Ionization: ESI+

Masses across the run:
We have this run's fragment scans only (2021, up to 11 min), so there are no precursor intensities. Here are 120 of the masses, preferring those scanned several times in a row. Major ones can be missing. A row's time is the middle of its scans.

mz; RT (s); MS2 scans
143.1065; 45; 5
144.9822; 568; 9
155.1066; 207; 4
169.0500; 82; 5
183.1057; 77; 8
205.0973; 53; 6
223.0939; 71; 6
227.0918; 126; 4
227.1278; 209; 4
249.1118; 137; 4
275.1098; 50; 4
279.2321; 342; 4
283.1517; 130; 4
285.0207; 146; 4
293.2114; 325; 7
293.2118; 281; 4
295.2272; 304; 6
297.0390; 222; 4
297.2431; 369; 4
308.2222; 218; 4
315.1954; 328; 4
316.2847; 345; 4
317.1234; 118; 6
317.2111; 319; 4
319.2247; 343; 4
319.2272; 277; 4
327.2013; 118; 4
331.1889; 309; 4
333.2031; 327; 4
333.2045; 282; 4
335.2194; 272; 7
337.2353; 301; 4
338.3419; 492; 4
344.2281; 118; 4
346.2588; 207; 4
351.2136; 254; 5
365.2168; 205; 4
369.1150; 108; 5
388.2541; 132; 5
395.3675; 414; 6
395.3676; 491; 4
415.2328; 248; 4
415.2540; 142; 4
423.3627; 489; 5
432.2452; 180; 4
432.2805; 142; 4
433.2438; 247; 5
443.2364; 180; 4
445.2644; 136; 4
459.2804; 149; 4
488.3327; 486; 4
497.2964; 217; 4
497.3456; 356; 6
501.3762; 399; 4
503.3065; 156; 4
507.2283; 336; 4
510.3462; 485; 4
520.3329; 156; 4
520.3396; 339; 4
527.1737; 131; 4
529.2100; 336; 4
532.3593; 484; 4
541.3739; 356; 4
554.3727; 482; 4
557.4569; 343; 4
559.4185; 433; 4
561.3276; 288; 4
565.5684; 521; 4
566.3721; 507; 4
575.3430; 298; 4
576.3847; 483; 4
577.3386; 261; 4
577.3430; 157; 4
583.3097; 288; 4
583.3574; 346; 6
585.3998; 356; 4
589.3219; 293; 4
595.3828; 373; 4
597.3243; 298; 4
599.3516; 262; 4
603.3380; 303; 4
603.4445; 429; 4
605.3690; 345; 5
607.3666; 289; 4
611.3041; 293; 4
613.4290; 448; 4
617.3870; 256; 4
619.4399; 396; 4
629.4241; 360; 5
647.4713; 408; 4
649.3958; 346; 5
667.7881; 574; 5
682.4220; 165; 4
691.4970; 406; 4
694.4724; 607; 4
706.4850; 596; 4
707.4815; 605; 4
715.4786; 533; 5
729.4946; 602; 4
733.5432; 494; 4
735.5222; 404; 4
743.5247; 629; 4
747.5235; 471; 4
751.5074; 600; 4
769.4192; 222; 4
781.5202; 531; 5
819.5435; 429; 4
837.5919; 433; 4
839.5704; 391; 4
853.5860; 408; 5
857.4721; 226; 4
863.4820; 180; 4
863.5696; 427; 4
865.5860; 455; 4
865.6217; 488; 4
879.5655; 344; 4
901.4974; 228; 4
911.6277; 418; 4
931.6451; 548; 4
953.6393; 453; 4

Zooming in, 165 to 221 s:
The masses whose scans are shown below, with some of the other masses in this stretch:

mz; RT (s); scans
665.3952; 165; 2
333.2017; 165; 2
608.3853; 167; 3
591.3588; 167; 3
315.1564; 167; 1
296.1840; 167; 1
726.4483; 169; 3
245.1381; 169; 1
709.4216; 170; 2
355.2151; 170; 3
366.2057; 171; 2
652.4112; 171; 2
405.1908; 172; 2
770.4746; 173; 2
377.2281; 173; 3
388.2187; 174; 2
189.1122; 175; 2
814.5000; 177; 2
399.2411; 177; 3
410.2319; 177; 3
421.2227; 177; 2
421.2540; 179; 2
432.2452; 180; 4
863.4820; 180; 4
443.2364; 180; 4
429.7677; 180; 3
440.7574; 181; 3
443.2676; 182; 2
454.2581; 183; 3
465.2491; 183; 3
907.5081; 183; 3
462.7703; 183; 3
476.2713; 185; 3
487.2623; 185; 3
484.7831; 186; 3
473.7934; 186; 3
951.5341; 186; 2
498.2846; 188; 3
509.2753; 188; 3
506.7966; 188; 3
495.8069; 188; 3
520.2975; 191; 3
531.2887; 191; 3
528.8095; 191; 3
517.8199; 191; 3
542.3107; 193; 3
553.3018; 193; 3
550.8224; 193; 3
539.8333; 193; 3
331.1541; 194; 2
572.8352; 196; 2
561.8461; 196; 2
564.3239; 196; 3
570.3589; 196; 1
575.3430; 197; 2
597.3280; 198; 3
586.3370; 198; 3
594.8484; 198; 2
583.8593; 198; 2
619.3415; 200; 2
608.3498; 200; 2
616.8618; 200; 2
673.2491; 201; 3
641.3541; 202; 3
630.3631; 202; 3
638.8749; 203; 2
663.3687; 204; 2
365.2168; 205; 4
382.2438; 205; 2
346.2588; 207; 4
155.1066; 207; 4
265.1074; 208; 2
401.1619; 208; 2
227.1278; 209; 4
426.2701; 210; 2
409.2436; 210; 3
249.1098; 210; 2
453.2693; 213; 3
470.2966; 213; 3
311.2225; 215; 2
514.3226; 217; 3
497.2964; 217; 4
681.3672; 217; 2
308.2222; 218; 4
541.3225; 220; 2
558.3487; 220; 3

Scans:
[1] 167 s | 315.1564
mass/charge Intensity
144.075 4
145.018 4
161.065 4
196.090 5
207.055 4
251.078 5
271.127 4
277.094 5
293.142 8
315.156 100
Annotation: Ion formula probably C17H24NaO4+. A better scan would help confirm this.

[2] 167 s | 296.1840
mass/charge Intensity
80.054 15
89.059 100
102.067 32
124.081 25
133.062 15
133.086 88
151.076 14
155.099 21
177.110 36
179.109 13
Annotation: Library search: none. No formula scored well. Low-mass fragments fit 133.086 C6H13O3+, 89.059 C4H9O2+. Commonly read as 133.086 (polyethylene glycol unit), 89.059 (polyethylene glycol unit), though other structures fit.

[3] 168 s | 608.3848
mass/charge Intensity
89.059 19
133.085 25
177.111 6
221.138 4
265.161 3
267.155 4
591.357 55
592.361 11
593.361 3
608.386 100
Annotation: [M+NH4]+ of C26H54O14, probably HO-PEG13-OH, OCCOCCOCCOCCOCCOCCOCCOCCOCCOCCOCCOCCOCCO. Likely class: Organooxygen compounds.
Peak formulas, by exact mass: 608.386 C26H58NO14+ precursor; 591.357 C26H55O14+; 221.138 C10H21O5+ (piece *CCOCCOCCOCCOCCO); 177.111 C8H17O4+ (piece *CCOCCOCCOCCO); 133.085 C6H13O3+ (piece *CCOCCOCCO); 89.059 C4H9O2+ (piece *CCOCCO)
Possible structures for C26H54O14 [M+NH4]+ (probability): HO-PEG13-OH, OCCOCCOCCOCCOCCOCCOCCOCCOCCOCCOCCOCCOCCO (0.83); not listed (0.17)

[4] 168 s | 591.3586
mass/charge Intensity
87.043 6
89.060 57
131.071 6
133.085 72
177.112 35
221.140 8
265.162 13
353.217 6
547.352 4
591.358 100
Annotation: Elutes with scan 3, and the two masses fit one molecule, C26H54O14, as [M+NH4]+ there and [M+H]+ here. The ion is then C26H55O14+.

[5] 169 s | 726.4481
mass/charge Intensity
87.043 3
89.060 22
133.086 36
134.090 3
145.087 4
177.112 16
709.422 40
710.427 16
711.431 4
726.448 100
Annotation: Ion C31H68NO17+, likely [M+NH4]+ of C31H64O17; structure open.
Peak formulas, by exact mass: 726.448 C31H68NO17+ precursor; 709.422 C31H65O17+; 177.112 C8H17O4+; 133.086 C6H13O3+; 89.060 C4H9O2+; 87.043 C4H7O2+
Possible structures for C31H64O17 [M+NH4]+ (probability): OCCOCCOCCOCCOCCOCCOCCOCC(O)COCCOCCOCCOCCOCCOCCOCCO (in silico) (0.10); not listed (0.90)

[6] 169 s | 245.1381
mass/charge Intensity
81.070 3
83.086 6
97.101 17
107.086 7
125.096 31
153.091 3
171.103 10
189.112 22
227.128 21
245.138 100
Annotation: Ion formula C12H21O5+; adduct and structure open.
Peak formulas, by exact mass: 245.138 C12H21O5+ precursor; 227.128 C12H19O4+; 189.112 C9H17O4+; 153.091 C9H13O2+; 125.096 C8H13O+; 107.086 C8H11+; 97.101 C7H13+; 83.086 C6H11+; 81.070 C6H9+

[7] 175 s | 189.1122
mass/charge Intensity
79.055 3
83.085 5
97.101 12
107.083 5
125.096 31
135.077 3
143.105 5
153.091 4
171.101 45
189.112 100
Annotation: Putatively Azelaic acid (C9H16O4, [M+H]+): O=C(O)CCCCCCCC(=O)O Shorthand FA 9:1;O2. Compound class: Lipids and lipid-like molecules / Fatty Acyls.
Peak formulas, by exact mass: 189.112 C9H17O4+ precursor; 171.101 C9H15O3+; 153.091 C9H13O2+; 125.096 C8H13O+; 97.101 C7H13+; 83.085 C6H11+

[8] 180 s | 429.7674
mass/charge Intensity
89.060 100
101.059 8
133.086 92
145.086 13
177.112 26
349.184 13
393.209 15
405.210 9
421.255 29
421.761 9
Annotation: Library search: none. No formula scored well. Low-mass fragments fit 145.086 C7H13O3+, 133.086 C6H13O3+, 89.060 C4H9O2+. Commonly read as 133.086 (polyethylene glycol unit), 89.060 (polyethylene glycol unit), though other structures fit.

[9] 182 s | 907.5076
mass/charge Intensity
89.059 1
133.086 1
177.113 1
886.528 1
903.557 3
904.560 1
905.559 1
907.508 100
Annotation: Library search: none. No formula scored well. Low-mass fragments fit 133.086 C6H13O3+, 89.059 C4H9O2+. Commonly read as 133.086 (polyethylene glycol unit), 89.059 (polyethylene glycol unit), though other structures fit.

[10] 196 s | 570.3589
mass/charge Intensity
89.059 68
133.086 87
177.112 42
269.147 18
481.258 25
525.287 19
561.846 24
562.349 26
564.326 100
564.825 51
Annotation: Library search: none. No formula scored well. Low-mass fragments fit 133.086 C6H13O3+, 89.059 C4H9O2+. Commonly read as 133.086 (polyethylene glycol unit), 89.059 (polyethylene glycol unit), though other structures fit.

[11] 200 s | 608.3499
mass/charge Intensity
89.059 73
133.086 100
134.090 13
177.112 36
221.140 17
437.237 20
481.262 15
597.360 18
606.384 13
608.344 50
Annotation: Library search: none. No formula scored well. Low-mass fragments fit 133.086 C6H13O3+, 89.059 C4H9O2+. Commonly read as 133.086 (polyethylene glycol unit), 89.059 (polyethylene glycol unit), though other structures fit.

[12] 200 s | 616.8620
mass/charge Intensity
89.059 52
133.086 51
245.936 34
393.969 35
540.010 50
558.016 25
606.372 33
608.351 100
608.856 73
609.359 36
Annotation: Likely inorganic or metal-containing ion. A better scan would help confirm this.

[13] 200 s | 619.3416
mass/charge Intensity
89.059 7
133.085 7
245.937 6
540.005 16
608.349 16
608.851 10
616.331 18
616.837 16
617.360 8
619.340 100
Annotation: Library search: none. No formula scored well. Low-mass fragments fit 133.085 C6H13O3+, 89.059 C4H9O2+. Commonly read as 133.085 (polyethylene glycol unit), 89.059 (polyethylene glycol unit), though other structures fit.

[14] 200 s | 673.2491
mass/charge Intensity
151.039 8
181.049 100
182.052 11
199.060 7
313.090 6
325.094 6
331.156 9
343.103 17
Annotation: Ion formula probably C34H41O14+. Likely class: Tannins.
Peak formulas, by exact mass: 343.103 C15H19O9+; 313.090 C14H17O8+; 199.060 C9H11O5+; 181.049 C9H9O4+; 151.039 C8H7O3+

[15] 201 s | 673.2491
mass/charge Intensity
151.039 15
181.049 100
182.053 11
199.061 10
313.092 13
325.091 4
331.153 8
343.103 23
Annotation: Ion formula probably C34H41O14+. Likely class: Tannins.
Peak formulas, by exact mass: 343.103 C15H19O9+; 331.153 C19H23O5+; 325.091 C15H17O8+; 313.092 C14H17O8+; 181.049 C9H9O4+; 151.039 C8H7O3+

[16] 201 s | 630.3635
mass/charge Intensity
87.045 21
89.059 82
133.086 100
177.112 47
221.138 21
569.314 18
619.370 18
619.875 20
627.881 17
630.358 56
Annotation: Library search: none. No formula scored well. Low-mass fragments fit 133.086 C6H13O3+, 89.059 C4H9O2+. Commonly read as 133.086 (polyethylene glycol unit), 89.059 (polyethylene glycol unit), though other structures fit.

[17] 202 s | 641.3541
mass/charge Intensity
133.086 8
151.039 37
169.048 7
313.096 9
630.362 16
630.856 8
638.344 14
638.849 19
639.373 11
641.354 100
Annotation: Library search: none. No formula scored well. Low-mass fragments fit 133.086 C6H13O3+. Commonly read as 133.086 (polyethylene glycol unit), though other structures fit.

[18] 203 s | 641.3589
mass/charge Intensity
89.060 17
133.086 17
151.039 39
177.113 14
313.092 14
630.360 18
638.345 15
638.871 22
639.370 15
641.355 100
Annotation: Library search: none. No formula scored well. Low-mass fragments fit 133.086 C6H13O3+, 89.060 C4H9O2+. Commonly read as 133.086 (polyethylene glycol unit), 89.060 (polyethylene glycol unit), though other structures fit.

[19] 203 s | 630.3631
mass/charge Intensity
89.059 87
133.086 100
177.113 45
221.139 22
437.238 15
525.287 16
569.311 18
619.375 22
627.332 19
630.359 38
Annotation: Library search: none. No formula scored well. Low-mass fragments fit 133.086 C6H13O3+, 89.059 C4H9O2+. Commonly read as 133.086 (polyethylene glycol unit), 89.059 (polyethylene glycol unit), though other structures fit.

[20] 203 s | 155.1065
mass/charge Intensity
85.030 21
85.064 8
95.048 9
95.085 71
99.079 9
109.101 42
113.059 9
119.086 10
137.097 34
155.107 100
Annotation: Ion formula probably C9H15O2+. A better scan would help confirm this.
Peak formulas, by exact mass: 155.107 C9H15O2+ precursor; 137.097 C9H13O+; 119.086 C9H11+; 113.059 C6H9O2+; 109.101 C8H13+; 95.085 C7H11+; 85.064 C5H9O+

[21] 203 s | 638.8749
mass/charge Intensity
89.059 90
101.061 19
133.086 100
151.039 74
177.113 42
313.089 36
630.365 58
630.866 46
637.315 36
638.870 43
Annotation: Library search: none. No formula scored well. Low-mass fragments fit 133.086 C6H13O3+, 89.059 C4H9O2+. Commonly read as 133.086 (polyethylene glycol unit), 89.059 (polyethylene glycol unit), though other structures fit.

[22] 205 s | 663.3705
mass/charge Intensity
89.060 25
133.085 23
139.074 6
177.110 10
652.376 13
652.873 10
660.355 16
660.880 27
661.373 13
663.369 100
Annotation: Ion formula probably C34H56NaO11+. This ion alone may not settle the call.

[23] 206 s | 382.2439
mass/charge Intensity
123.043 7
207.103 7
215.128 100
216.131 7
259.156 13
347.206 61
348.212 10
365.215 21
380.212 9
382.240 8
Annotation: Ion C17H36NO8+, likely [M+NH4]+ of C17H32O8; structure open. Some main peaks are unassigned, so the spectrum may be mixed.

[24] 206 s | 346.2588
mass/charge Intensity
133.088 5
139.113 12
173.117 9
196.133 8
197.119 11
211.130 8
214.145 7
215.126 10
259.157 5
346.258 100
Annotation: Ion formula probably C18H36NO5+. A better scan would help confirm this.

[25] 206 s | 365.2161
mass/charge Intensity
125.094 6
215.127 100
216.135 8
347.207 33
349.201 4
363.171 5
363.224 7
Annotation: Comes out with scan 23, and the two masses fit one molecule, C17H32O8, as [M+NH4]+ there and [M+H]+ here. So this ion is probably C17H33O8+.
Peak formulas, by exact mass: 347.207 C17H31O7+; 215.127 C11H19O4+
Possible structures for C17H32O8 [M+H]+ (probability): O=C(O)CCCCCCCC(=O)OCCOCCOCCOCCO (in silico) (0.20); bis[2-(2-hydroxyethoxy)ethyl] nonanedioate, O=C(CCCCCCCC(=O)OCCOCCO)OCCOCCO (0.03); not listed (0.77)

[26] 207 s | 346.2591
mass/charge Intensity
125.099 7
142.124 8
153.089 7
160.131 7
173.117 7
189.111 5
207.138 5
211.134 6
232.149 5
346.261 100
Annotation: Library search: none. No formula scored well. Low-mass fragments fit 173.117 C9H17O3+.

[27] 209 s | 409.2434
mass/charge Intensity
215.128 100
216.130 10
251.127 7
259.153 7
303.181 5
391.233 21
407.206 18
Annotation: Ion C19H37O9+, likely [M+H]+ of C19H36O9; structure open.
Peak formulas, by exact mass: 391.233 C19H35O8+; 303.181 C15H27O6+; 259.153 C13H23O5+; 215.128 C11H19O4+
Possible structures for C19H36O9 [M+H]+ (probability): O=C(O)CCCCCCCC(=O)OCCOCCOCCOCCOCCO (in silico) (0.20); not listed (0.80)

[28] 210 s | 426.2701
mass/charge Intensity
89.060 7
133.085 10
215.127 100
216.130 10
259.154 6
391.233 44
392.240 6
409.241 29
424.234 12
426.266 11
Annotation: Appears at about the same time as scan 27, and together they fit one molecule, C19H36O9, as [M+H]+ there and [M+NH4]+ here. That would make the ion C19H40NO9+.
Peak formulas, by exact mass: 426.266 C19H40NO9+ precursor; 409.241 C19H37O9+; 391.233 C19H35O8+; 215.127 C11H19O4+; 133.085 C6H13O3+; 89.060 C4H9O2+
Possible structures for C19H36O9 [M+NH4]+ (probability): O=C(O)CCCCCCCC(=O)OCCOCCOCCOCCOCCO (in silico) (0.19); not listed (0.81)

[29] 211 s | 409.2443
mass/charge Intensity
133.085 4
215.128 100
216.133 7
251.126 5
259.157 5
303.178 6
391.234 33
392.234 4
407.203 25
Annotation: Ion formula probably C19H37O9+. A better scan would help confirm this.
Peak formulas, by exact mass: 391.234 C19H35O8+; 215.128 C11H19O4+; 133.085 C6H13O3+
Possible structures for C19H36O9 [M+H]+ (probability): C#CCOCCOCCOCCOCCOCCOCCOCCOCCO (0.27); CC(C)=CC(=O)OCCOCCOCCOCCOCCOCCOCCO (0.04); not listed (0.69)

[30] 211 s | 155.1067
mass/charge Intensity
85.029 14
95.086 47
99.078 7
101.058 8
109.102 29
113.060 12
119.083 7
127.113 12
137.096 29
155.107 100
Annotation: Ion C9H15O2+, likely [M+H]+ of C9H14O2; structure open. Likely class: Lactones. A better scan would help confirm this.
Peak formulas, by exact mass: 155.107 C9H15O2+ precursor; 137.096 C9H13O+; 113.060 C6H9O2+; 95.086 C7H11+; 85.029 C4H5O2+
Possible structures for C9H14O2 [M+H]+ (probability): Octahydrocoumarin, trans-(-)-, O=C1CCC2CCCCC2O1 (0.30); 5-pent-1-enyloxolan-2-one, CCCC=CC1CCC(=O)O1 (0.16); 5-(3-methylbut-1-enyl)oxolan-2-one, CC(C)C=CC1CCC(=O)O1 (0.04); 5-(2,2-dimethylcyclopropyl)oxolan-2-one, CC1(C)CC1C1CCC(=O)O1 (0.03); not listed (0.47)

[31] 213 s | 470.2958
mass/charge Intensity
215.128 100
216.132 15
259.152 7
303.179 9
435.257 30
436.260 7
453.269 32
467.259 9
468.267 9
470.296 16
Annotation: Ion C21H44NO10+, likely [M+NH4]+ of C21H40O10; structure open.
Peak formulas, by exact mass: 470.296 C21H44NO10+ precursor; 453.269 C21H41O10+; 435.257 C21H39O9+; 215.128 C11H19O4+
Possible structures for C21H40O10 [M+NH4]+ (probability): O=C(O)CCCCCCCC(=O)OCCOCCOCCOCCOCCOCCO (in silico) (0.17); not listed (0.83)

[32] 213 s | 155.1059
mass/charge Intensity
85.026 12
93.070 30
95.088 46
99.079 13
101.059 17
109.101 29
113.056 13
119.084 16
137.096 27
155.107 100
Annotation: Ion C9H15O2+, likely [M+H]+ of C9H14O2; structure open. A better scan would help confirm this.
Peak formulas, by exact mass: 155.107 C9H15O2+ precursor; 137.096 C9H13O+; 119.084 C9H11+; 109.101 C8H13+; 101.059 C5H9O2+; 93.070 C7H9+
Possible structures for C9H14O2 [M+H]+ (probability): Octahydrocoumarin, trans-(-)-, O=C1CCC2CCCCC2O1 (0.24); 5-pent-1-enyloxolan-2-one, CCCC=CC1CCC(=O)O1 (0.13); 5-(3-methylbut-1-enyl)oxolan-2-one, CC(C)C=CC1CCC(=O)O1 (0.04); not listed (0.59)

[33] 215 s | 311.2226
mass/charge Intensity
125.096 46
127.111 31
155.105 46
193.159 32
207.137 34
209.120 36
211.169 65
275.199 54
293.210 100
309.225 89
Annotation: Ion formula C18H31O4+; adduct and structure open. A better scan would help confirm this.
Peak formulas, by exact mass: 293.210 C18H29O3+; 275.199 C18H27O2+; 211.169 C13H23O2+; 207.137 C13H19O2+; 127.111 C8H15O+; 125.096 C8H13O+

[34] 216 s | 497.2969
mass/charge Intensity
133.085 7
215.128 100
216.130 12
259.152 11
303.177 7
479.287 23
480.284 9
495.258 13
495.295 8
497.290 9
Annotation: Ion formula probably C23H45O11+. A better scan would help confirm this.
Peak formulas, by exact mass: 497.290 C23H45O11+ precursor; 215.128 C11H19O4+; 133.085 C6H13O3+

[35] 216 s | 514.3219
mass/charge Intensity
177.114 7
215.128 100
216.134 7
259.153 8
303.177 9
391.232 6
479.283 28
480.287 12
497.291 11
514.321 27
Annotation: Ion C23H48NO11+, likely [M+NH4]+ of C23H44O11; structure open.
Peak formulas, by exact mass: 514.321 C23H48NO11+ precursor; 479.283 C23H43O10+; 259.153 C13H23O5+; 215.128 C11H19O4+
Possible structures for C23H44O11 [M+NH4]+ (probability): O=C(O)CCCCCCCC(=O)OCCOCCOCCOCCOCCOCCOCCO (in silico) (0.20); not listed (0.80)

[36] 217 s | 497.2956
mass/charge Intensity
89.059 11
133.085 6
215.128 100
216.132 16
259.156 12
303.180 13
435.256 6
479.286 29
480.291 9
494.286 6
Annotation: Appears at about the same time as scan 35, and together they fit one molecule, C23H44O11, as [M+NH4]+ there and [M+H]+ here. The ion is then C23H45O11+.
Peak formulas, by exact mass: 479.286 C23H43O10+; 435.256 C21H39O9+; 303.180 C15H27O6+; 215.128 C11H19O4+; 133.085 C6H13O3+; 89.059 C4H9O2+
Possible structures for C23H44O11 [M+H]+ (probability): O=C(O)CCCCCCCC(=O)OCCOCCOCCOCCOCCOCCOCCO (in silico) (0.17); not listed (0.83)

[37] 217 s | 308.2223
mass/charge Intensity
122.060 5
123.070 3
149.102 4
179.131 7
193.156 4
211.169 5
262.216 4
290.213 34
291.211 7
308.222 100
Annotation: Ion C18H30NO3+, likely [M+H]+ of C18H29NO3; structure open.

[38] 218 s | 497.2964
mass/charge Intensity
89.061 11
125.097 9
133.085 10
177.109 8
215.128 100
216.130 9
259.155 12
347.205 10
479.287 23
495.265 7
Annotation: Comes out with scan 35, and together they fit one molecule, C23H44O11, as [M+NH4]+ there and [M+H]+ here. That would make the ion C23H45O11+.
Peak formulas, by exact mass: 347.205 C17H31O7+; 215.128 C11H19O4+; 133.085 C6H13O3+
Possible structures for C23H44O11 [M+H]+ (probability): O=C(CCCCCCCC(=O)OCCOCCOCCOCCO)OCCOCCOCCO (in silico) (0.06); O=C(O)CCCCCCCC(=O)OCCOCCOCCOCCOCCOCCOCCO (in silico) (0.04); not listed (0.90)

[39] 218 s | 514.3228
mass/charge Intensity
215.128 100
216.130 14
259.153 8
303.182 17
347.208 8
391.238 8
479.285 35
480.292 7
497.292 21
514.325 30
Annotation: Ion C23H48NO11+, likely [M+NH4]+ of C23H44O11; structure open.
Peak formulas, by exact mass: 514.325 C23H48NO11+ precursor; 479.285 C23H43O10+; 259.153 C13H23O5+; 215.128 C11H19O4+
Possible structures for C23H44O11 [M+NH4]+ (probability): O=C(O)CCCCCCCC(=O)OCCOCCOCCOCCOCCOCCOCCO (in silico) (0.20); not listed (0.80)

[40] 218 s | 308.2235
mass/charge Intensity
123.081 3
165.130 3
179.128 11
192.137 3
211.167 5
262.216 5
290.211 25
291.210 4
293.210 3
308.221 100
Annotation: Ion C18H30NO3+, likely [M+H]+ of C18H29NO3; structure open. A better scan would help confirm this.
Peak formulas, by exact mass: 308.221 C18H30NO3+ precursor; 290.211 C18H28NO2+; 262.216 C17H28NO+; 192.137 C12H18NO+; 123.081 C8H11O+
Possible structures for C18H29NO3 [M+H]+ (probability): O=C(O)CC1(CN2CC3(CCCCC3)CC2=O)CCCCC1 (0.28); N-(5-ethyl-5-methyl-2-oxofuran-3-yl)undec-10-enamide, C=CCCCCCCCCC(=O)NC1=CC(C)(CC)OC1=O (0.03); not listed (0.69)

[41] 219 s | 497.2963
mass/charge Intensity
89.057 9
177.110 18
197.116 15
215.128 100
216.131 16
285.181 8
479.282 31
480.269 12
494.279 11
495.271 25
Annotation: Elutes with scan 35, and together they fit one molecule, C23H44O11, as [M+NH4]+ there and [M+H]+ here. That would make the ion C23H45O11+.

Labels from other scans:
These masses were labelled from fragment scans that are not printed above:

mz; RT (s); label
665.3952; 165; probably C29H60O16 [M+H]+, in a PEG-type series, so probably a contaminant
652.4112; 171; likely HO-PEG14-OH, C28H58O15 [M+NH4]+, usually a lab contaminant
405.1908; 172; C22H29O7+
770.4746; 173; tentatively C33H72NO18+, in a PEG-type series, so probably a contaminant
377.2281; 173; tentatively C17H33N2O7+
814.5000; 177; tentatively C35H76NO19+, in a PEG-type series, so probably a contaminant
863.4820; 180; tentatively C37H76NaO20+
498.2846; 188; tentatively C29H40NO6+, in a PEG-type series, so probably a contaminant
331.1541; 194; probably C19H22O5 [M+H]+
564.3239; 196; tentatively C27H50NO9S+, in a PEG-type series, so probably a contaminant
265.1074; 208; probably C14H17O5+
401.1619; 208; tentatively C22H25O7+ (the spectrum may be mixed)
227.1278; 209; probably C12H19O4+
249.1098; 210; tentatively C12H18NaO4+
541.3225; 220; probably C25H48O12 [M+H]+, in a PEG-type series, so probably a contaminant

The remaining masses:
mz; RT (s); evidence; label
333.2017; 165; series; probably an ethoxylated polymer, one of a series 44.026 Da apart in neutral mass
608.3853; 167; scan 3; likely HO-PEG13-OH, C26H54O14 [M+NH4]+, usually a lab contaminant
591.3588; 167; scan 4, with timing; probably [M+H]+ of the molecule that gives 608.3853 (likely HO-PEG13-OH), usually a lab contaminant
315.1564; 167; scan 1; tentatively C17H24NaO4+
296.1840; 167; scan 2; no label
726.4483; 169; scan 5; probably C31H64O17 [M+NH4]+, in a PEG-type series, so probably a contaminant
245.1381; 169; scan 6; C12H21O5+
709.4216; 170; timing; probably [M+H]+ of the molecule that gives 726.4483 (C31H64O17), in a PEG-type series, so probably a contaminant
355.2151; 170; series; probably an ethoxylated polymer, one of a series 44.026 Da apart in neutral mass
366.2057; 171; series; probably an ethoxylated polymer, one of a series 44.026 Da apart in neutral mass
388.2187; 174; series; probably an ethoxylated polymer, one of a series 44.026 Da apart in neutral mass
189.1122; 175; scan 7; putatively Azelaic acid, C9H16O4 [M+H]+
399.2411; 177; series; probably an ethoxylated polymer, one of a series 44.026 Da apart in neutral mass
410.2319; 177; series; probably an ethoxylated polymer, one of a series 44.026 Da apart in neutral mass
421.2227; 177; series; probably an ethoxylated polymer, one of a series 44.026 Da apart in neutral mass
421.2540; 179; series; probably an ethoxylated polymer, one of a series 44.026 Da apart in neutral mass
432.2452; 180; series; probably an ethoxylated polymer, one of a series 44.026 Da apart in neutral mass
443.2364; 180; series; probably an ethoxylated polymer, one of a series 44.026 Da apart in neutral mass
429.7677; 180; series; probably an ethoxylated polymer, one of a series 44.026 Da apart in neutral mass
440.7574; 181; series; probably an ethoxylated polymer, one of a series 44.026 Da apart in neutral mass
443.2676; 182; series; probably an ethoxylated polymer, one of a series 44.026 Da apart in neutral mass
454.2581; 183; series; probably an ethoxylated polymer, one of a series 44.026 Da apart in neutral mass
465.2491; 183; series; probably an ethoxylated polymer, one of a series 44.026 Da apart in neutral mass
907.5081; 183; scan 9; no label
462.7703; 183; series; probably an ethoxylated polymer, one of a series 44.026 Da apart in neutral mass
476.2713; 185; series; probably an ethoxylated polymer, one of a series 44.026 Da apart in neutral mass
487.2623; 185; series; probably an ethoxylated polymer, one of a series 44.026 Da apart in neutral mass
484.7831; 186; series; probably an ethoxylated polymer, one of a series 44.026 Da apart in neutral mass
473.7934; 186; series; probably an ethoxylated polymer, one of a series 44.026 Da apart in neutral mass
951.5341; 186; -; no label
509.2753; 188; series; probably an ethoxylated polymer, one of a series 44.026 Da apart in neutral mass
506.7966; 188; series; probably an ethoxylated polymer, one of a series 44.026 Da apart in neutral mass
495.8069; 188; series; probably an ethoxylated polymer, one of a series 44.026 Da apart in neutral mass
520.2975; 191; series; probably an ethoxylated polymer, one of a series 44.026 Da apart in neutral mass
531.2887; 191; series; probably an ethoxylated polymer, one of a series 44.026 Da apart in neutral mass
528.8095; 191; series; probably an ethoxylated polymer, one of a series 44.026 Da apart in neutral mass
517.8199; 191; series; probably an ethoxylated polymer, one of a series 44.026 Da apart in neutral mass
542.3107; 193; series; probably an ethoxylated polymer, one of a series 44.026 Da apart in neutral mass
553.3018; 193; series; probably an ethoxylated polymer, one of a series 44.026 Da apart in neutral mass
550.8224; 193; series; probably an ethoxylated polymer, one of a series 44.026 Da apart in neutral mass
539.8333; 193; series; probably an ethoxylated polymer, one of a series 44.026 Da apart in neutral mass
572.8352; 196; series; probably an ethoxylated polymer, one of a series 44.026 Da apart in neutral mass
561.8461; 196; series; probably an ethoxylated polymer, one of a series 44.026 Da apart in neutral mass
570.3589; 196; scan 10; no label
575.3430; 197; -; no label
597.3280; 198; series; probably an ethoxylated polymer, one of a series 44.026 Da apart in neutral mass
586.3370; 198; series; probably an ethoxylated polymer, one of a series 44.026 Da apart in neutral mass
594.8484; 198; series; probably an ethoxylated polymer, one of a series 44.026 Da apart in neutral mass
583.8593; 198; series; probably an ethoxylated polymer, one of a series 44.026 Da apart in neutral mass
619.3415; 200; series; probably an ethoxylated polymer, one of a series 44.026 Da apart in neutral mass
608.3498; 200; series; probably an ethoxylated polymer, one of a series 44.026 Da apart in neutral mass
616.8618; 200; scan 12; probably an inorganic or metal-containing ion, in a PEG-type series, so probably a contaminant
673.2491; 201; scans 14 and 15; tentatively C34H41O14+
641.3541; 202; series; probably an ethoxylated polymer, one of a series 44.026 Da apart in neutral mass
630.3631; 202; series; probably an ethoxylated polymer, one of a series 44.026 Da apart in neutral mass
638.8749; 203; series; probably an ethoxylated polymer, one of a series 44.026 Da apart in neutral mass
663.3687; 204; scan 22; tentatively C34H56NaO11+, in a PEG-type series, so probably a contaminant
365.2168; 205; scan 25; probably C17H32O8 [M+H]+, in a PEG-type series, so probably a contaminant
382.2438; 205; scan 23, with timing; probably [M+NH4]+ of the molecule that gives 365.2168 (C17H32O8), in a PEG-type series, so probably a contaminant
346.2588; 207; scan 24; tentatively C18H36NO5+
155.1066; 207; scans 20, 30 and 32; probably C9H14O2 [M+H]+
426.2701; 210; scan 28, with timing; probably [M+NH4]+ of the molecule that gives 409.2436 (C19H36O9), in a PEG-type series, so probably a contaminant
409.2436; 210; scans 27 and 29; probably C19H36O9 [M+H]+, in a PEG-type series, so probably a contaminant
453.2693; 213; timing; probably [M+H]+ of the molecule that gives 470.2966 (C21H40O10), in a PEG-type series, so probably a contaminant
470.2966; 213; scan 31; probably C21H40O10 [M+NH4]+, in a PEG-type series, so probably a contaminant
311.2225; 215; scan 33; probably C18H31O4+
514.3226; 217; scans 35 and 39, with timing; probably [M+NH4]+ of the molecule that gives 497.2964 (C23H44O11), in a PEG-type series, so probably a contaminant
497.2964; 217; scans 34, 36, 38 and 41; probably C23H44O11 [M+H]+, in a PEG-type series, so probably a contaminant
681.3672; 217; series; probably an ethoxylated polymer, one of a series 44.026 Da apart in neutral mass
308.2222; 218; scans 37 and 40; probably C18H29NO3 [M+H]+
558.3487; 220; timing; probably [M+NH4]+ of the molecule that gives 541.3225 (C25H48O12), in a PEG-type series, so probably a contaminant

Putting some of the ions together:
- At 167 s, 2 masses probably come from one molecule, likely HO-PEG13-OH (C26H54O14), usually a lab contaminant: 608.3853 [M+NH4]+ and 591.3588 [M+H]+.
- At 169 s, 2 masses probably come from one molecule, C31H64O17, in a PEG-type series, so probably a contaminant: 726.4483 [M+NH4]+ and 709.4216 [M+H]+.
- At 205 s, 2 masses probably come from one molecule, C17H32O8, in a PEG-type series, so probably a contaminant: 365.2168 [M+H]+ and 382.2438 [M+NH4]+.
- At 210 s, 2 masses probably come from one molecule, C19H36O9, in a PEG-type series, so probably a contaminant: 409.2436 [M+H]+ and 426.2701 [M+NH4]+.
- At 213 s, 2 masses probably come from one molecule, C21H40O10, in a PEG-type series, so probably a contaminant: 470.2966 [M+NH4]+ and 453.2693 [M+H]+.
- At 217 s, 2 masses probably come from one molecule, C23H44O11, in a PEG-type series, so probably a contaminant: 497.2964 [M+H]+ and 514.3226 [M+NH4]+.
- At 220 s, 2 masses probably come from one molecule, C25H48O12, in a PEG-type series, so probably a contaminant: 541.3225 [M+H]+ and 558.3487 [M+NH4]+.